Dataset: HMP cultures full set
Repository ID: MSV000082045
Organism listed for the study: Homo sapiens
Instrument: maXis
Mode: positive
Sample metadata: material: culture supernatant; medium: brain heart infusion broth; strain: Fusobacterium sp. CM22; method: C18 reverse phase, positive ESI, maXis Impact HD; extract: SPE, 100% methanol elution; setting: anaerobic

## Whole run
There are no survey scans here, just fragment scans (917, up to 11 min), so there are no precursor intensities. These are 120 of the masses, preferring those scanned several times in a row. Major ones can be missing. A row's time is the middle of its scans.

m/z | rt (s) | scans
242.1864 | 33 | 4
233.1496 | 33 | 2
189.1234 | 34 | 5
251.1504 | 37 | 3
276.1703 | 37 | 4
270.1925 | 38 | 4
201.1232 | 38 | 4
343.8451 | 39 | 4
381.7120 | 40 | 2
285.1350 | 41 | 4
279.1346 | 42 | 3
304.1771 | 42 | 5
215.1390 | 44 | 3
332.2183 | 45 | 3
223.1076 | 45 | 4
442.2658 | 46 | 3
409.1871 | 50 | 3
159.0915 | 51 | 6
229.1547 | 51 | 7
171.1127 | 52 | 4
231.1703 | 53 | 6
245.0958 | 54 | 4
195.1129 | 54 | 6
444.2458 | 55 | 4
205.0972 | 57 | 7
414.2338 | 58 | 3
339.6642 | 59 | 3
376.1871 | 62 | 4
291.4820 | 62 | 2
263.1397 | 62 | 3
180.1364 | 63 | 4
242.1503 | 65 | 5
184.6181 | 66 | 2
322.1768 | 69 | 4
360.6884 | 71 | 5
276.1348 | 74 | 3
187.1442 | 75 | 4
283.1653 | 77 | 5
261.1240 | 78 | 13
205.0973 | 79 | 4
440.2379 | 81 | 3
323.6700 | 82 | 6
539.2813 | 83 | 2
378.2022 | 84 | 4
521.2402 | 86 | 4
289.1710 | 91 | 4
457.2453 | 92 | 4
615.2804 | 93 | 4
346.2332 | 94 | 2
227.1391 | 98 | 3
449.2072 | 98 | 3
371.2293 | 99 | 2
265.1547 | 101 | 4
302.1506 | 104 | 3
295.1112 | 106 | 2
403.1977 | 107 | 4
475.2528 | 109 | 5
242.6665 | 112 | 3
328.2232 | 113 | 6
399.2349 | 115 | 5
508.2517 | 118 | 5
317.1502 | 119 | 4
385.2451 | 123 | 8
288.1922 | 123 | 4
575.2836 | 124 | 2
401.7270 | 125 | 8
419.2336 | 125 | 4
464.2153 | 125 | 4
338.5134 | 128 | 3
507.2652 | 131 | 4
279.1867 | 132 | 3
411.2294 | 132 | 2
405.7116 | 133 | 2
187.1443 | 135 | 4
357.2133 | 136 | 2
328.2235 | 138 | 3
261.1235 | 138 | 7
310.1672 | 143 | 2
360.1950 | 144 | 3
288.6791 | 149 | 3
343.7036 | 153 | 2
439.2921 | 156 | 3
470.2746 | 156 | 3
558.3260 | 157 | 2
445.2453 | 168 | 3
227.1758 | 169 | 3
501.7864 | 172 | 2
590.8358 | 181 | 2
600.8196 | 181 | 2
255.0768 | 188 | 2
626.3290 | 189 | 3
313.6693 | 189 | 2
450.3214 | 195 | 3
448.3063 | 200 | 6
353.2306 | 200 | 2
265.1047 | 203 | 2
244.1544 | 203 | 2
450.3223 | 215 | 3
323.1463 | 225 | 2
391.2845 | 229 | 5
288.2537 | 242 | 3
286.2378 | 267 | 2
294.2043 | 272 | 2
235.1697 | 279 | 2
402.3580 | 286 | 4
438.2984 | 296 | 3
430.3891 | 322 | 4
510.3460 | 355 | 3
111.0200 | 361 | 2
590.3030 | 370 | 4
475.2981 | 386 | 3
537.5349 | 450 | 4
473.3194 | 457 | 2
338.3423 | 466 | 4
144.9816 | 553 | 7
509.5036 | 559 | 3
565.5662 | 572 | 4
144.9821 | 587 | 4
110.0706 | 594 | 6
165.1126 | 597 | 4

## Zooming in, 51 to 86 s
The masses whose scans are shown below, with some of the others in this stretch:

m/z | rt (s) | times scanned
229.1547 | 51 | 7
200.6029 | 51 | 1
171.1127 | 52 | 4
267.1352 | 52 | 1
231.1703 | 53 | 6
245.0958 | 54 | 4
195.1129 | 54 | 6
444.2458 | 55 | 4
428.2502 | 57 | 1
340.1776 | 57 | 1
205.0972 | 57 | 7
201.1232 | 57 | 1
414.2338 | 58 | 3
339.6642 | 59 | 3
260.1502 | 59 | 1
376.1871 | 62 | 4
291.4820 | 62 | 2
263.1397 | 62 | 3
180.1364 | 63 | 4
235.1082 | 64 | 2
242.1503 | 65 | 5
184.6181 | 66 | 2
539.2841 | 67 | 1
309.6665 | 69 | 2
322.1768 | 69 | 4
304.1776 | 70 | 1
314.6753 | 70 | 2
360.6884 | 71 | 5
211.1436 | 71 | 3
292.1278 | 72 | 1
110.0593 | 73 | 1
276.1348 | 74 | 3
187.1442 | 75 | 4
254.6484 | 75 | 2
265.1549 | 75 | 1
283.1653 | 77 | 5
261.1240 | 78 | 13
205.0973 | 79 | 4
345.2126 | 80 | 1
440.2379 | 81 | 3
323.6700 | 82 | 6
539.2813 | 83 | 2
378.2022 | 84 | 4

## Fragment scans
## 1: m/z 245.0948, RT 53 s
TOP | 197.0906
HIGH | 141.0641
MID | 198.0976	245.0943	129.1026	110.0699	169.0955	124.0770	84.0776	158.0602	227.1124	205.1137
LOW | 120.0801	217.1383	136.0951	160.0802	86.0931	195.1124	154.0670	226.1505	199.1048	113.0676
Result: Ion C10H17N2O3S+, likely [M+H]+ of C10H16N2O3S; structure open. A better scan would help confirm this. (p = 0.86).
Possible structures for C10H16N2O3S [M+H]+ (probability): CSCCC1NC(=O)C2CC(O)CN2C1=O, p=35% | CSCCC1N=C(O)C2CCC(O)N2C1=O (in silico), p=5% | CSCCC1NC(=O)C2C(O)CCN2C1=O (in silico), p=3% | something else, p=57%
Annotated peaks: 129.1026 C6H13N2O+ | 158.0602 C10H8NO+ | 169.0955 C8H13N2O2+ (C2H4OS lost) | 197.0906 C9H13N2O3+ (CH4S lost) | 245.0943 C10H17N2O3S+ (precursor)

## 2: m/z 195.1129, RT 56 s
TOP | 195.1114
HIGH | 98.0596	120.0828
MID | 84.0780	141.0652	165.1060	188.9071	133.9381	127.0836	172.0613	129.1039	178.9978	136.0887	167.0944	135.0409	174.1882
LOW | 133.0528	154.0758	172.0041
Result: Tentative composition C10H15N2O2+.

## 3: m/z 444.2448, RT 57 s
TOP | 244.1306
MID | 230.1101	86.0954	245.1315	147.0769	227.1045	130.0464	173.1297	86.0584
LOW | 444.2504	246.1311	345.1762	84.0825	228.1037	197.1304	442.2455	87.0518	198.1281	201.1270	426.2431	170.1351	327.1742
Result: Ion C19H34N5O7+, likely [M+H]+ of C19H33N5O7; structure open. A better scan would help confirm this. (p = 0.86).
Annotated peaks: 86.0954 C5H12N+ | 244.1306 C13H16N4O+•

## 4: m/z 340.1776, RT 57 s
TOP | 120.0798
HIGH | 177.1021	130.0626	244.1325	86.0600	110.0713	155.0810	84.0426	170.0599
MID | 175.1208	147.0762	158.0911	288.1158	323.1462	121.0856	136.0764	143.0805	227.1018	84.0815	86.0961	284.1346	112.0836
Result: [M+H]+ of C18H21N5O2; best candidate, uncertain: Alogliptin, Cn1c(=O)cc(N2CCCC(N)C2)n(Cc2ccccc2C#N)c1=O. A better scan would help confirm this. (p = 0.51).
Possible structures for C18H21N5O2 [M+H]+ (probability): Alogliptin, Cn1c(=O)cc(N2CCCC(N)C2)n(Cc2ccccc2C#N)c1=O, p=51% | something else, p=49%
Annotated peaks: 86.0600 C4H8NO+ | 86.0961 C5H12N+ | 110.0713 C5H8N3+ | 143.0805 C6H11N2O2+ | 155.0810 C7H11N2O2+ | 158.0911 C6H12N3O2+ | 170.0599 C11H8NO+ | 177.1021 C10H13N2O+ | 244.1325 C15H18NO2+ (C3H4N4 lost)

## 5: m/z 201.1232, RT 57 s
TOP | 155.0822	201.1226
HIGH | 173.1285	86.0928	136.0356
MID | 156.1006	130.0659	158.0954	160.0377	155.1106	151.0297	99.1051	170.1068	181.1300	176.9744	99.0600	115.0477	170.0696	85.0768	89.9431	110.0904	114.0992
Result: Composition C9H17N2O3+; not identified further. A better scan would help confirm this.

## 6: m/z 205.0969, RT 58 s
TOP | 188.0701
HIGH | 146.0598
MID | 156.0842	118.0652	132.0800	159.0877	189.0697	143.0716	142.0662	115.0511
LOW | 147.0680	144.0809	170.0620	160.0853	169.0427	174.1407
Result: Likely Tryptophan, NC(Cc1c[nH]c2ccccc12)C(=O)O (C11H12N2O2, [M+H]+). (p = 0.81).
Possible structures for C11H12N2O2 [M+H]+ (probability): Tryptophan, NC(Cc1c[nH]c2ccccc12)C(=O)O, p=81% | something else, p=19%
Annotated peaks: 118.0652 C8H8N+ (*c1c[nH]c2ccccc12) | 132.0800 C9H10N+ (*Cc1c[nH]c2ccccc12) | 146.0598 C9H8NO+ (C2H5NO lost) | 188.0701 C11H10NO2+ (NH3 lost)

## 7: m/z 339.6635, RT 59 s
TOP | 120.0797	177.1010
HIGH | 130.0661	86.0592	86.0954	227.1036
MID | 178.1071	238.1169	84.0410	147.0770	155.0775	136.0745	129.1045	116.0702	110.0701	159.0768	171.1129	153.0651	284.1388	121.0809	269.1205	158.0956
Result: Small ions: 116.0702 C5H10NO2+, 86.0592 C4H8NO+.

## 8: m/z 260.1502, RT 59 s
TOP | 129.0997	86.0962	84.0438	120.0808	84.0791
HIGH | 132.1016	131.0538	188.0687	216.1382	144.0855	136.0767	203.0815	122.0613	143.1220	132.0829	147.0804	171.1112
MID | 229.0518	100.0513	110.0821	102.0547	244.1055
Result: Small ions: 132.1016 C6H14NO2+, 102.0547 C4H8NO2+, 86.0962 C5H12N+, 84.0438 C4H6NO+.

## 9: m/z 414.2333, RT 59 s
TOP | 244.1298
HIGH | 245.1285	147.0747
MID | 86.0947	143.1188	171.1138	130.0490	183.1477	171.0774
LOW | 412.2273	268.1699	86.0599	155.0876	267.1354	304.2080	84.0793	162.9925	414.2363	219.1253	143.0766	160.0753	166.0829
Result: Ion C18H32N5O6+, likely [M+H]+ of C18H31N5O6; structure open. A better scan would help confirm this. (p = 0.89).
Possible structures for C18H31N5O6 [M+H]+ (probability): CCC(C)C(NC(=O)CN)C(=O)N1CCCC1C(=O)NC(CCC(N)=O)C(=O)O (in silico), p=9% | CC(C)CC(NC(=O)CN)C(=O)N1CCCC1C(=O)NC(CCC(N)=O)C(=O)O (in silico), p=4% | something else, p=87%
Annotated peaks: 130.0490 C5H8NO3+ | 183.1477 C10H19N2O+ | 414.2363 C18H32N5O6+ (precursor)

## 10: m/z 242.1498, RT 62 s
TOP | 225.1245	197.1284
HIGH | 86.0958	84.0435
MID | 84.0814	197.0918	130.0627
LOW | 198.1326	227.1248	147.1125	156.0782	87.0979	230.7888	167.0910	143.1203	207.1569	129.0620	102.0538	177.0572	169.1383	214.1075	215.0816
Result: Composition C11H20N3O3+; not identified further. (p = 0.98). Likely class: Carboxylic acids and derivatives. A better scan would help confirm this.
Annotated peaks: 84.0435 C4H6NO+ | 84.0814 C5H10N+ | 86.0958 C5H12N+ | 197.0918 C9H13N2O3+ (C2H7N lost) | 197.1284 C10H17N2O2+ (CH3NO lost)

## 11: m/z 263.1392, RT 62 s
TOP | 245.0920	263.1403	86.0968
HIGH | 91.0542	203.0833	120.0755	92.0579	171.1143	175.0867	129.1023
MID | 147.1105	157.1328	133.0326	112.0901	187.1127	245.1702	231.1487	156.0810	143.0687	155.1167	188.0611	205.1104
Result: Small ions: 157.1328 C8H17N2O+, 129.1023 C6H13N2O+, 91.0542 C7H7+.

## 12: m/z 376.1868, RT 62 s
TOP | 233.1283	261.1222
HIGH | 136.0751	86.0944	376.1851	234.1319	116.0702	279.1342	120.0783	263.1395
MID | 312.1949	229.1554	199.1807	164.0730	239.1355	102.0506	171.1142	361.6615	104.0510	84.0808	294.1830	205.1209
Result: Ion C19H26N3O5+, likely [M+H]+ of C19H25N3O5; structure open. (p = 0.82).
Possible structures for C19H25N3O5 [M+H]+ (probability): Pro-Tyr-Pro, O=C(NC(Cc1ccc(O)cc1)C(=O)N1CCCC1C(=O)O)C1CCCN1, p=21% | O=C(NC(Cc1cccc(O)c1)C(=O)N1CCCC1C(=O)O)C1CCCN1 (in silico), p=5% | Tyr-Pro-Pro, NC(Cc1ccc(O)cc1)C(=O)N1CCCC1C(=O)N1CCCC1C(=O)O, p=4% | O=C(NC(Cc1ccccc1O)C(=O)N1CCCC1C(=O)O)C1CCCN1 (in silico), p=4% | something else, p=66%
Annotated peaks: 84.0808 C5H10N+ | 116.0702 C5H10NO2+ | 136.0751 C8H10NO+ | 205.1209 C13H17O2+ | 233.1283 C13H17N2O2+ | 261.1222 C14H17N2O3+ | 376.1851 C19H26N3O5+ (precursor)

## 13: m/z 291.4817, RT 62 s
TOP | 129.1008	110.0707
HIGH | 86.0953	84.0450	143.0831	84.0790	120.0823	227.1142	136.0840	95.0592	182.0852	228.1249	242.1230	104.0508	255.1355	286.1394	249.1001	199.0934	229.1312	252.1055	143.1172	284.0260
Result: No confident match or formula.

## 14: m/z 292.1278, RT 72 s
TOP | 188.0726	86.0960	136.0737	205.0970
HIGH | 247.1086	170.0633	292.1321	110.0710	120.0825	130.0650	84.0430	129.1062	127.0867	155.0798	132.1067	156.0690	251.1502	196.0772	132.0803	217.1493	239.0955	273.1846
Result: Tentative composition C14H18N3O4+. A better scan would help confirm this.

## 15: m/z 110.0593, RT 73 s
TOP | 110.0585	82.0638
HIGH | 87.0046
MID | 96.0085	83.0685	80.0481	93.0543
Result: Losses from the precursor: CO to 82.0638.

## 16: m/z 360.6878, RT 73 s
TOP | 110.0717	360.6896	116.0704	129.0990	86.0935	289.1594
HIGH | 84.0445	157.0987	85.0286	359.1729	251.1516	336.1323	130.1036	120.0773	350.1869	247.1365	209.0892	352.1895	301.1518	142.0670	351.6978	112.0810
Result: Small ions: 116.0704 C5H10NO2+, 85.0286 C4H5O2+, 84.0445 C4H6NO+.

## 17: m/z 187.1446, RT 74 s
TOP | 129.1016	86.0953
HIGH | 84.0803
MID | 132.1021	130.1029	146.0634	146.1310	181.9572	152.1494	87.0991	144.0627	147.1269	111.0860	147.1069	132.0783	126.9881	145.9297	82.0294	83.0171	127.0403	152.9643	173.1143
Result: Ion C9H19N2O2+, likely [M+H]+ of C9H18N2O2; structure open. A better scan would help confirm this. (p = 0.76).
Annotated peaks: 82.0294 C4H4NO+ | 84.0803 C5H10N+ | 86.0953 C5H12N+ | 129.1016 C6H13N2O+ (C3H6O lost) | 132.1021 C6H14NO2+ (C3H5N lost)

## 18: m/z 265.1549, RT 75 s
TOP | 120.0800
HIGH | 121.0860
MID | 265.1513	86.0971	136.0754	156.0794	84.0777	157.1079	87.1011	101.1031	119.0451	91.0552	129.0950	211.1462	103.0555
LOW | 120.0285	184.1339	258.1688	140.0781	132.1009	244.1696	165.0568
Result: [M+H]+ of C14H20N2O3; a weak lead is Phenylalanylvaline, CC(C)C(NC(=O)C(N)Cc1ccccc1)C(=O)O or something close to it. (p = 0.58). Likely class: Carboxylic acids and derivatives.
Possible structures for C14H20N2O3 [M+H]+ (probability): Phenylalanylvaline, CC(C)C(NC(=O)C(N)Cc1ccccc1)C(=O)O, p=22% | something else, p=78%
Annotated peaks: 119.0451 C3H7N2O3+ | 136.0754 C8H10NO+ | 156.0794 C11H10N+ | 265.1513 C14H21N2O3+ (precursor)

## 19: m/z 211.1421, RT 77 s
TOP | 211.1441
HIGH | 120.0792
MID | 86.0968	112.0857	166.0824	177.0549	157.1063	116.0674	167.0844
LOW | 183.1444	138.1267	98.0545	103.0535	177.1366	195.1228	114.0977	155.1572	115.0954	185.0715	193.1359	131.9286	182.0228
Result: Small ions: 138.1267 C9H16N+.

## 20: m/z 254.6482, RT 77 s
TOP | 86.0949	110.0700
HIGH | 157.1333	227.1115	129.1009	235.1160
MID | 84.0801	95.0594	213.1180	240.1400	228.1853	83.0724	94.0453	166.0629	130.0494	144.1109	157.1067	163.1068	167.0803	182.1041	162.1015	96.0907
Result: Not annotated.

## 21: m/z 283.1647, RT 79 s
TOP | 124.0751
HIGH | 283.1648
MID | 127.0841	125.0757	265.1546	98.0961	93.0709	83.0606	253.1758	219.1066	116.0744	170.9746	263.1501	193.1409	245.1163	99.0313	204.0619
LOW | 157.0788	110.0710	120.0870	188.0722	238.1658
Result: Tentative composition C14H23N2O4+. (p = 0.61).
Annotated peaks: 83.0606 C4H7N2+ | 98.0961 C6H12N+ | 124.0751 C7H10NO+

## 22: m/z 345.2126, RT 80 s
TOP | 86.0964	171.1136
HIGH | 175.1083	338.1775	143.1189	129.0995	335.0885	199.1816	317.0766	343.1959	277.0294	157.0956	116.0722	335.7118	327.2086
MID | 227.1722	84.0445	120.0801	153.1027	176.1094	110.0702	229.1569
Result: Tentative composition C15H29N4O5+. A better scan would help confirm this.

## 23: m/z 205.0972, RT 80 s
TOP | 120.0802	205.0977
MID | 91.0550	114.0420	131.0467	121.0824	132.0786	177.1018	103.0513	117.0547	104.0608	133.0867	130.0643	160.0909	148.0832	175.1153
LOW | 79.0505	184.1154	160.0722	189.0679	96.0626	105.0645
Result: Ion C11H13N2O2+, likely [M+H]+ of C11H12N2O2; structure open. A better scan would help confirm this. (p = 0.92).
Possible structures for C11H12N2O2 [M+H]+ (probability): O=C1CNC(=O)C(Cc2ccccc2)N1, p=38% | 5-benzyl-1,3-diazinane-4,6-dione, O=C1NCNC(=O)C1Cc1ccccc1, p=3% | something else, p=59%
Annotated peaks: 130.0643 C9H8N+ (C2H5NO2 lost) | 177.1018 C10H13N2O+ (CO lost) | 205.0977 C11H13N2O2+ (precursor)

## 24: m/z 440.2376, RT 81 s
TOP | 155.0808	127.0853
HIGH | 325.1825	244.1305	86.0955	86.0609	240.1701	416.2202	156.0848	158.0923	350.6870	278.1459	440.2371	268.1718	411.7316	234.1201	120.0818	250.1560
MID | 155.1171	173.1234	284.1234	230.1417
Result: Small ions: 155.1171 C8H15N2O+, 155.0808 C7H11N2O2+.

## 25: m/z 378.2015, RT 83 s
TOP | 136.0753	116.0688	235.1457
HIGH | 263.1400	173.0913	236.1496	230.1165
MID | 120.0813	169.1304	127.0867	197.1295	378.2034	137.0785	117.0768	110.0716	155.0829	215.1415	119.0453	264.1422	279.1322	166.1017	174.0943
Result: Ion C19H28N3O5+, likely [M+H]+ of C19H27N3O5; structure open. (p = 0.91). Likely class: Carboxylic acids and derivatives. A better scan would help confirm this.
Possible structures for C19H27N3O5 [M+H]+ (probability): Val-Tyr-Pro, CC(C)C(N)C(=O)NC(Cc1ccc(O)cc1)C(=O)N1CCCC1C(=O)O, p=25% | Tyr-Val-Pro, CC(C)C(NC(=O)C(N)Cc1ccc(O)cc1)C(=O)N1CCCC1C(=O)O, p=18% | something else, p=57%
Annotated peaks: 110.0716 C5H8N3+ | 119.0453 C3H7N2O3+ | 127.0867 C6H11N2O+ | 136.0753 C8H10NO+ | 173.0913 C7H13N2O3+ | 215.1415 C15H19O+ | 230.1165 C14H16NO2+ | 263.1400 C17H17N3+• | 279.1322 C14H19N2O4+ (C5H9NO lost) | 378.2034 C19H28N3O5+ (precursor)

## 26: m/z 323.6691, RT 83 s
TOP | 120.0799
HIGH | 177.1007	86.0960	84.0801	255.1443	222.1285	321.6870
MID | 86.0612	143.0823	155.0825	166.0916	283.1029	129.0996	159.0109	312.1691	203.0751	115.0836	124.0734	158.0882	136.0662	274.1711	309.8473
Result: Small ions: 86.0960 C5H12N+, 84.0801 C5H10N+.

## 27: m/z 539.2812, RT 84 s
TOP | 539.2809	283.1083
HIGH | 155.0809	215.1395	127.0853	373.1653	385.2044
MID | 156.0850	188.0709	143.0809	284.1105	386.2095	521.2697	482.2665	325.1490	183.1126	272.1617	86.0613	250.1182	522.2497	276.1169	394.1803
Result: Ion C24H39N6O8+, likely [M+H]+ of C24H38N6O8; structure open. A better scan would help confirm this. (p = 0.85).
Possible structures for C24H38N6O8 [M+H]+ (probability): CC(C)C(NC(=O)C1CCCN1C(=O)CNC(=O)C1CC(O)CN1C(=O)C1CCCN1C(=O)CN)C(=O)O (in silico), p=16% | something else, p=84%
Annotated peaks: 127.0853 C6H11N2O+ | 143.0809 C6H11N2O2+ | 155.0809 C7H11N2O2+ | 183.1126 C9H15N2O2+ | 250.1182 C12H16N3O3+ | 283.1083 C19H13N3+• | 325.1490 C14H21N4O5+ | 394.1803 C13H26N6O8+• | 521.2697 C24H37N6O7+ (H2O lost) | 539.2809 C24H39N6O8+ (precursor)

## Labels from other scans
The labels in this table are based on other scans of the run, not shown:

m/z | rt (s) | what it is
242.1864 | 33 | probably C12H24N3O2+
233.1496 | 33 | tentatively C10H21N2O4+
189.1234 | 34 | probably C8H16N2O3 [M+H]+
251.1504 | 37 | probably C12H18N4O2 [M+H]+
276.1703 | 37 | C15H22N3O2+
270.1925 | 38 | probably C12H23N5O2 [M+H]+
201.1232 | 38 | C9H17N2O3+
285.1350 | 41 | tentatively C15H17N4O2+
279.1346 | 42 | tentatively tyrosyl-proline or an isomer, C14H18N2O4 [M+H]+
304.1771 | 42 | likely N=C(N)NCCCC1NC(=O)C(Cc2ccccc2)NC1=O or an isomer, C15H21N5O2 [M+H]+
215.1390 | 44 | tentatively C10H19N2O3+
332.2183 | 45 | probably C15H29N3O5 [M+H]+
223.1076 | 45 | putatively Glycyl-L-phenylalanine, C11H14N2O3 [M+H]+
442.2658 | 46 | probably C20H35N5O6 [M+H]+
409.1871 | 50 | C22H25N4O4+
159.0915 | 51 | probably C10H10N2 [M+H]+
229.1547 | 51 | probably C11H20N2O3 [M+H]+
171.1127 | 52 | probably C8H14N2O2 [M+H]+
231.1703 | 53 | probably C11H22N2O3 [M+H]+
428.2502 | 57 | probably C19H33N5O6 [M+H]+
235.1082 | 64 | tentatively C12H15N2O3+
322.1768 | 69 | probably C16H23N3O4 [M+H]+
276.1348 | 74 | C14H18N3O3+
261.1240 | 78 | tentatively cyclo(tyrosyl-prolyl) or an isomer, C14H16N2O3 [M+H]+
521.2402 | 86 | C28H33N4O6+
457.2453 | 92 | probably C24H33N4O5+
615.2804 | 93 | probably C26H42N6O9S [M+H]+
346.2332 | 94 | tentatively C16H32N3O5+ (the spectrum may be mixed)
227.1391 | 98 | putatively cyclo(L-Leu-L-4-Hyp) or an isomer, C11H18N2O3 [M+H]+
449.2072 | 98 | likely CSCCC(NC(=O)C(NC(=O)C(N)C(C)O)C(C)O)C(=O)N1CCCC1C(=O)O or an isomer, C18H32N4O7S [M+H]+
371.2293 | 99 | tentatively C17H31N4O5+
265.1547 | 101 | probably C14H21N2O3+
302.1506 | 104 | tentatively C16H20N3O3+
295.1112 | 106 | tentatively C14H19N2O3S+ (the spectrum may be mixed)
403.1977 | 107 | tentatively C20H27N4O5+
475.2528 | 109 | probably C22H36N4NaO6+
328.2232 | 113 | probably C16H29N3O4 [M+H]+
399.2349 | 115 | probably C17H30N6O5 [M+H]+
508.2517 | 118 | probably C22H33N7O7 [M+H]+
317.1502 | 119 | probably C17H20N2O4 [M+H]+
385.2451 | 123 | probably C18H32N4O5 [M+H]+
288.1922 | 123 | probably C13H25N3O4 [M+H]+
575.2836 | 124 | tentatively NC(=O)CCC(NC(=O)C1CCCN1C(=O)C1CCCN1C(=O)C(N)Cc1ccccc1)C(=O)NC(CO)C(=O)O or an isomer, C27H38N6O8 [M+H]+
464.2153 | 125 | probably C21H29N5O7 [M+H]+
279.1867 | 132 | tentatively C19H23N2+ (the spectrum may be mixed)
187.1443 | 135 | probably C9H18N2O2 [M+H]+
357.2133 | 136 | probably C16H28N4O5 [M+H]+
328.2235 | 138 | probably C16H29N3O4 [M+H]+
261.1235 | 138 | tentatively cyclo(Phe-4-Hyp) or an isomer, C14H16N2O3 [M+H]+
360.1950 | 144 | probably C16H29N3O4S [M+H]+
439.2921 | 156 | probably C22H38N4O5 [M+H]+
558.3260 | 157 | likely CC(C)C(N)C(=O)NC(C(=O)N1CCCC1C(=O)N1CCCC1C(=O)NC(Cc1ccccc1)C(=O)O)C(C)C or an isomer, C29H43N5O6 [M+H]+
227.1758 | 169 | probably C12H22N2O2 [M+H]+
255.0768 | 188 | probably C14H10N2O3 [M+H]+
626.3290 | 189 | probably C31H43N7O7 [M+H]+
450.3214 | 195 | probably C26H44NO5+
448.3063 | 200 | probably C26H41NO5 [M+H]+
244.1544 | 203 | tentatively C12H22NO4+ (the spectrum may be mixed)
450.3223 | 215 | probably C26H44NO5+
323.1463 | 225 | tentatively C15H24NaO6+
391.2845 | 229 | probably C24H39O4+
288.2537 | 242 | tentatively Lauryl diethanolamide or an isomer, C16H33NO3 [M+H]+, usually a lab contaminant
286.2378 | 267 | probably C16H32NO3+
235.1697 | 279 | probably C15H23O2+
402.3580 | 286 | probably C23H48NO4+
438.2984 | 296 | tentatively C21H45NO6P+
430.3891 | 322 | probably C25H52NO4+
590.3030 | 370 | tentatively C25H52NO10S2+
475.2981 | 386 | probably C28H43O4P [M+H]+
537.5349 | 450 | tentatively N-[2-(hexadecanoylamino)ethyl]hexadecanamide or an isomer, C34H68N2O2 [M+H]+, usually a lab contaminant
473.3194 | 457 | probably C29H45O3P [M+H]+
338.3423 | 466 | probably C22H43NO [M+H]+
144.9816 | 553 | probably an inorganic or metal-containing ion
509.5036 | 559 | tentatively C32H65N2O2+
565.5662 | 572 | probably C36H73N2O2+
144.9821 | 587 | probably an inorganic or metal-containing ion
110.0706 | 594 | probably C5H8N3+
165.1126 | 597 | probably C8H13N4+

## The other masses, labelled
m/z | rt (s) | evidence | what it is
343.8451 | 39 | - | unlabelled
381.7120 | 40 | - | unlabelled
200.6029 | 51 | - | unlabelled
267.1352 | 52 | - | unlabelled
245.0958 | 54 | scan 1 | probably C10H16N2O3S [M+H]+
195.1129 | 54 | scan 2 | tentatively C10H15N2O2+
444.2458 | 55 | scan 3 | probably C19H33N5O7 [M+H]+
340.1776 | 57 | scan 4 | tentatively Alogliptin, C18H21N5O2 [M+H]+
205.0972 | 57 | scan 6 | likely Tryptophan, C11H12N2O2 [M+H]+
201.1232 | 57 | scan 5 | probably C9H17N2O3+
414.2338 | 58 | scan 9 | probably C18H31N5O6 [M+H]+
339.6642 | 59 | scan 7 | unlabelled
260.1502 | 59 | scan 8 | unlabelled
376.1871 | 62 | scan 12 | probably C19H25N3O5 [M+H]+
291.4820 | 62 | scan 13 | unlabelled
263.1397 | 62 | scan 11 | unlabelled
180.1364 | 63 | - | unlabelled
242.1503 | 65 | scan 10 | probably C11H20N3O3+
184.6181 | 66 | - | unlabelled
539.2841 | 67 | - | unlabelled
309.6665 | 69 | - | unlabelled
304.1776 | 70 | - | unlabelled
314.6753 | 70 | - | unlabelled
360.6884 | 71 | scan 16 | unlabelled
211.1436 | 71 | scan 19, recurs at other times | unlabelled (perhaps background, or a peak's tail)
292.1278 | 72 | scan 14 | tentatively C14H18N3O4+
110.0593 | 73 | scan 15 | unlabelled
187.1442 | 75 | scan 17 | probably C9H18N2O2 [M+H]+
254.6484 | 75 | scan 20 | unlabelled
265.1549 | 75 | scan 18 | tentatively Phenylalanylvaline or an isomer, C14H20N2O3 [M+H]+
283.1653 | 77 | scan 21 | tentatively C14H23N2O4+
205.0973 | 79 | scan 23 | probably C11H12N2O2 [M+H]+
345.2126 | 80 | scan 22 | tentatively C15H29N4O5+
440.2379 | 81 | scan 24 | unlabelled
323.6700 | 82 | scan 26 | unlabelled
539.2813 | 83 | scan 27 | probably C24H38N6O8 [M+H]+
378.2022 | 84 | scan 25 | probably C19H27N3O5 [M+H]+
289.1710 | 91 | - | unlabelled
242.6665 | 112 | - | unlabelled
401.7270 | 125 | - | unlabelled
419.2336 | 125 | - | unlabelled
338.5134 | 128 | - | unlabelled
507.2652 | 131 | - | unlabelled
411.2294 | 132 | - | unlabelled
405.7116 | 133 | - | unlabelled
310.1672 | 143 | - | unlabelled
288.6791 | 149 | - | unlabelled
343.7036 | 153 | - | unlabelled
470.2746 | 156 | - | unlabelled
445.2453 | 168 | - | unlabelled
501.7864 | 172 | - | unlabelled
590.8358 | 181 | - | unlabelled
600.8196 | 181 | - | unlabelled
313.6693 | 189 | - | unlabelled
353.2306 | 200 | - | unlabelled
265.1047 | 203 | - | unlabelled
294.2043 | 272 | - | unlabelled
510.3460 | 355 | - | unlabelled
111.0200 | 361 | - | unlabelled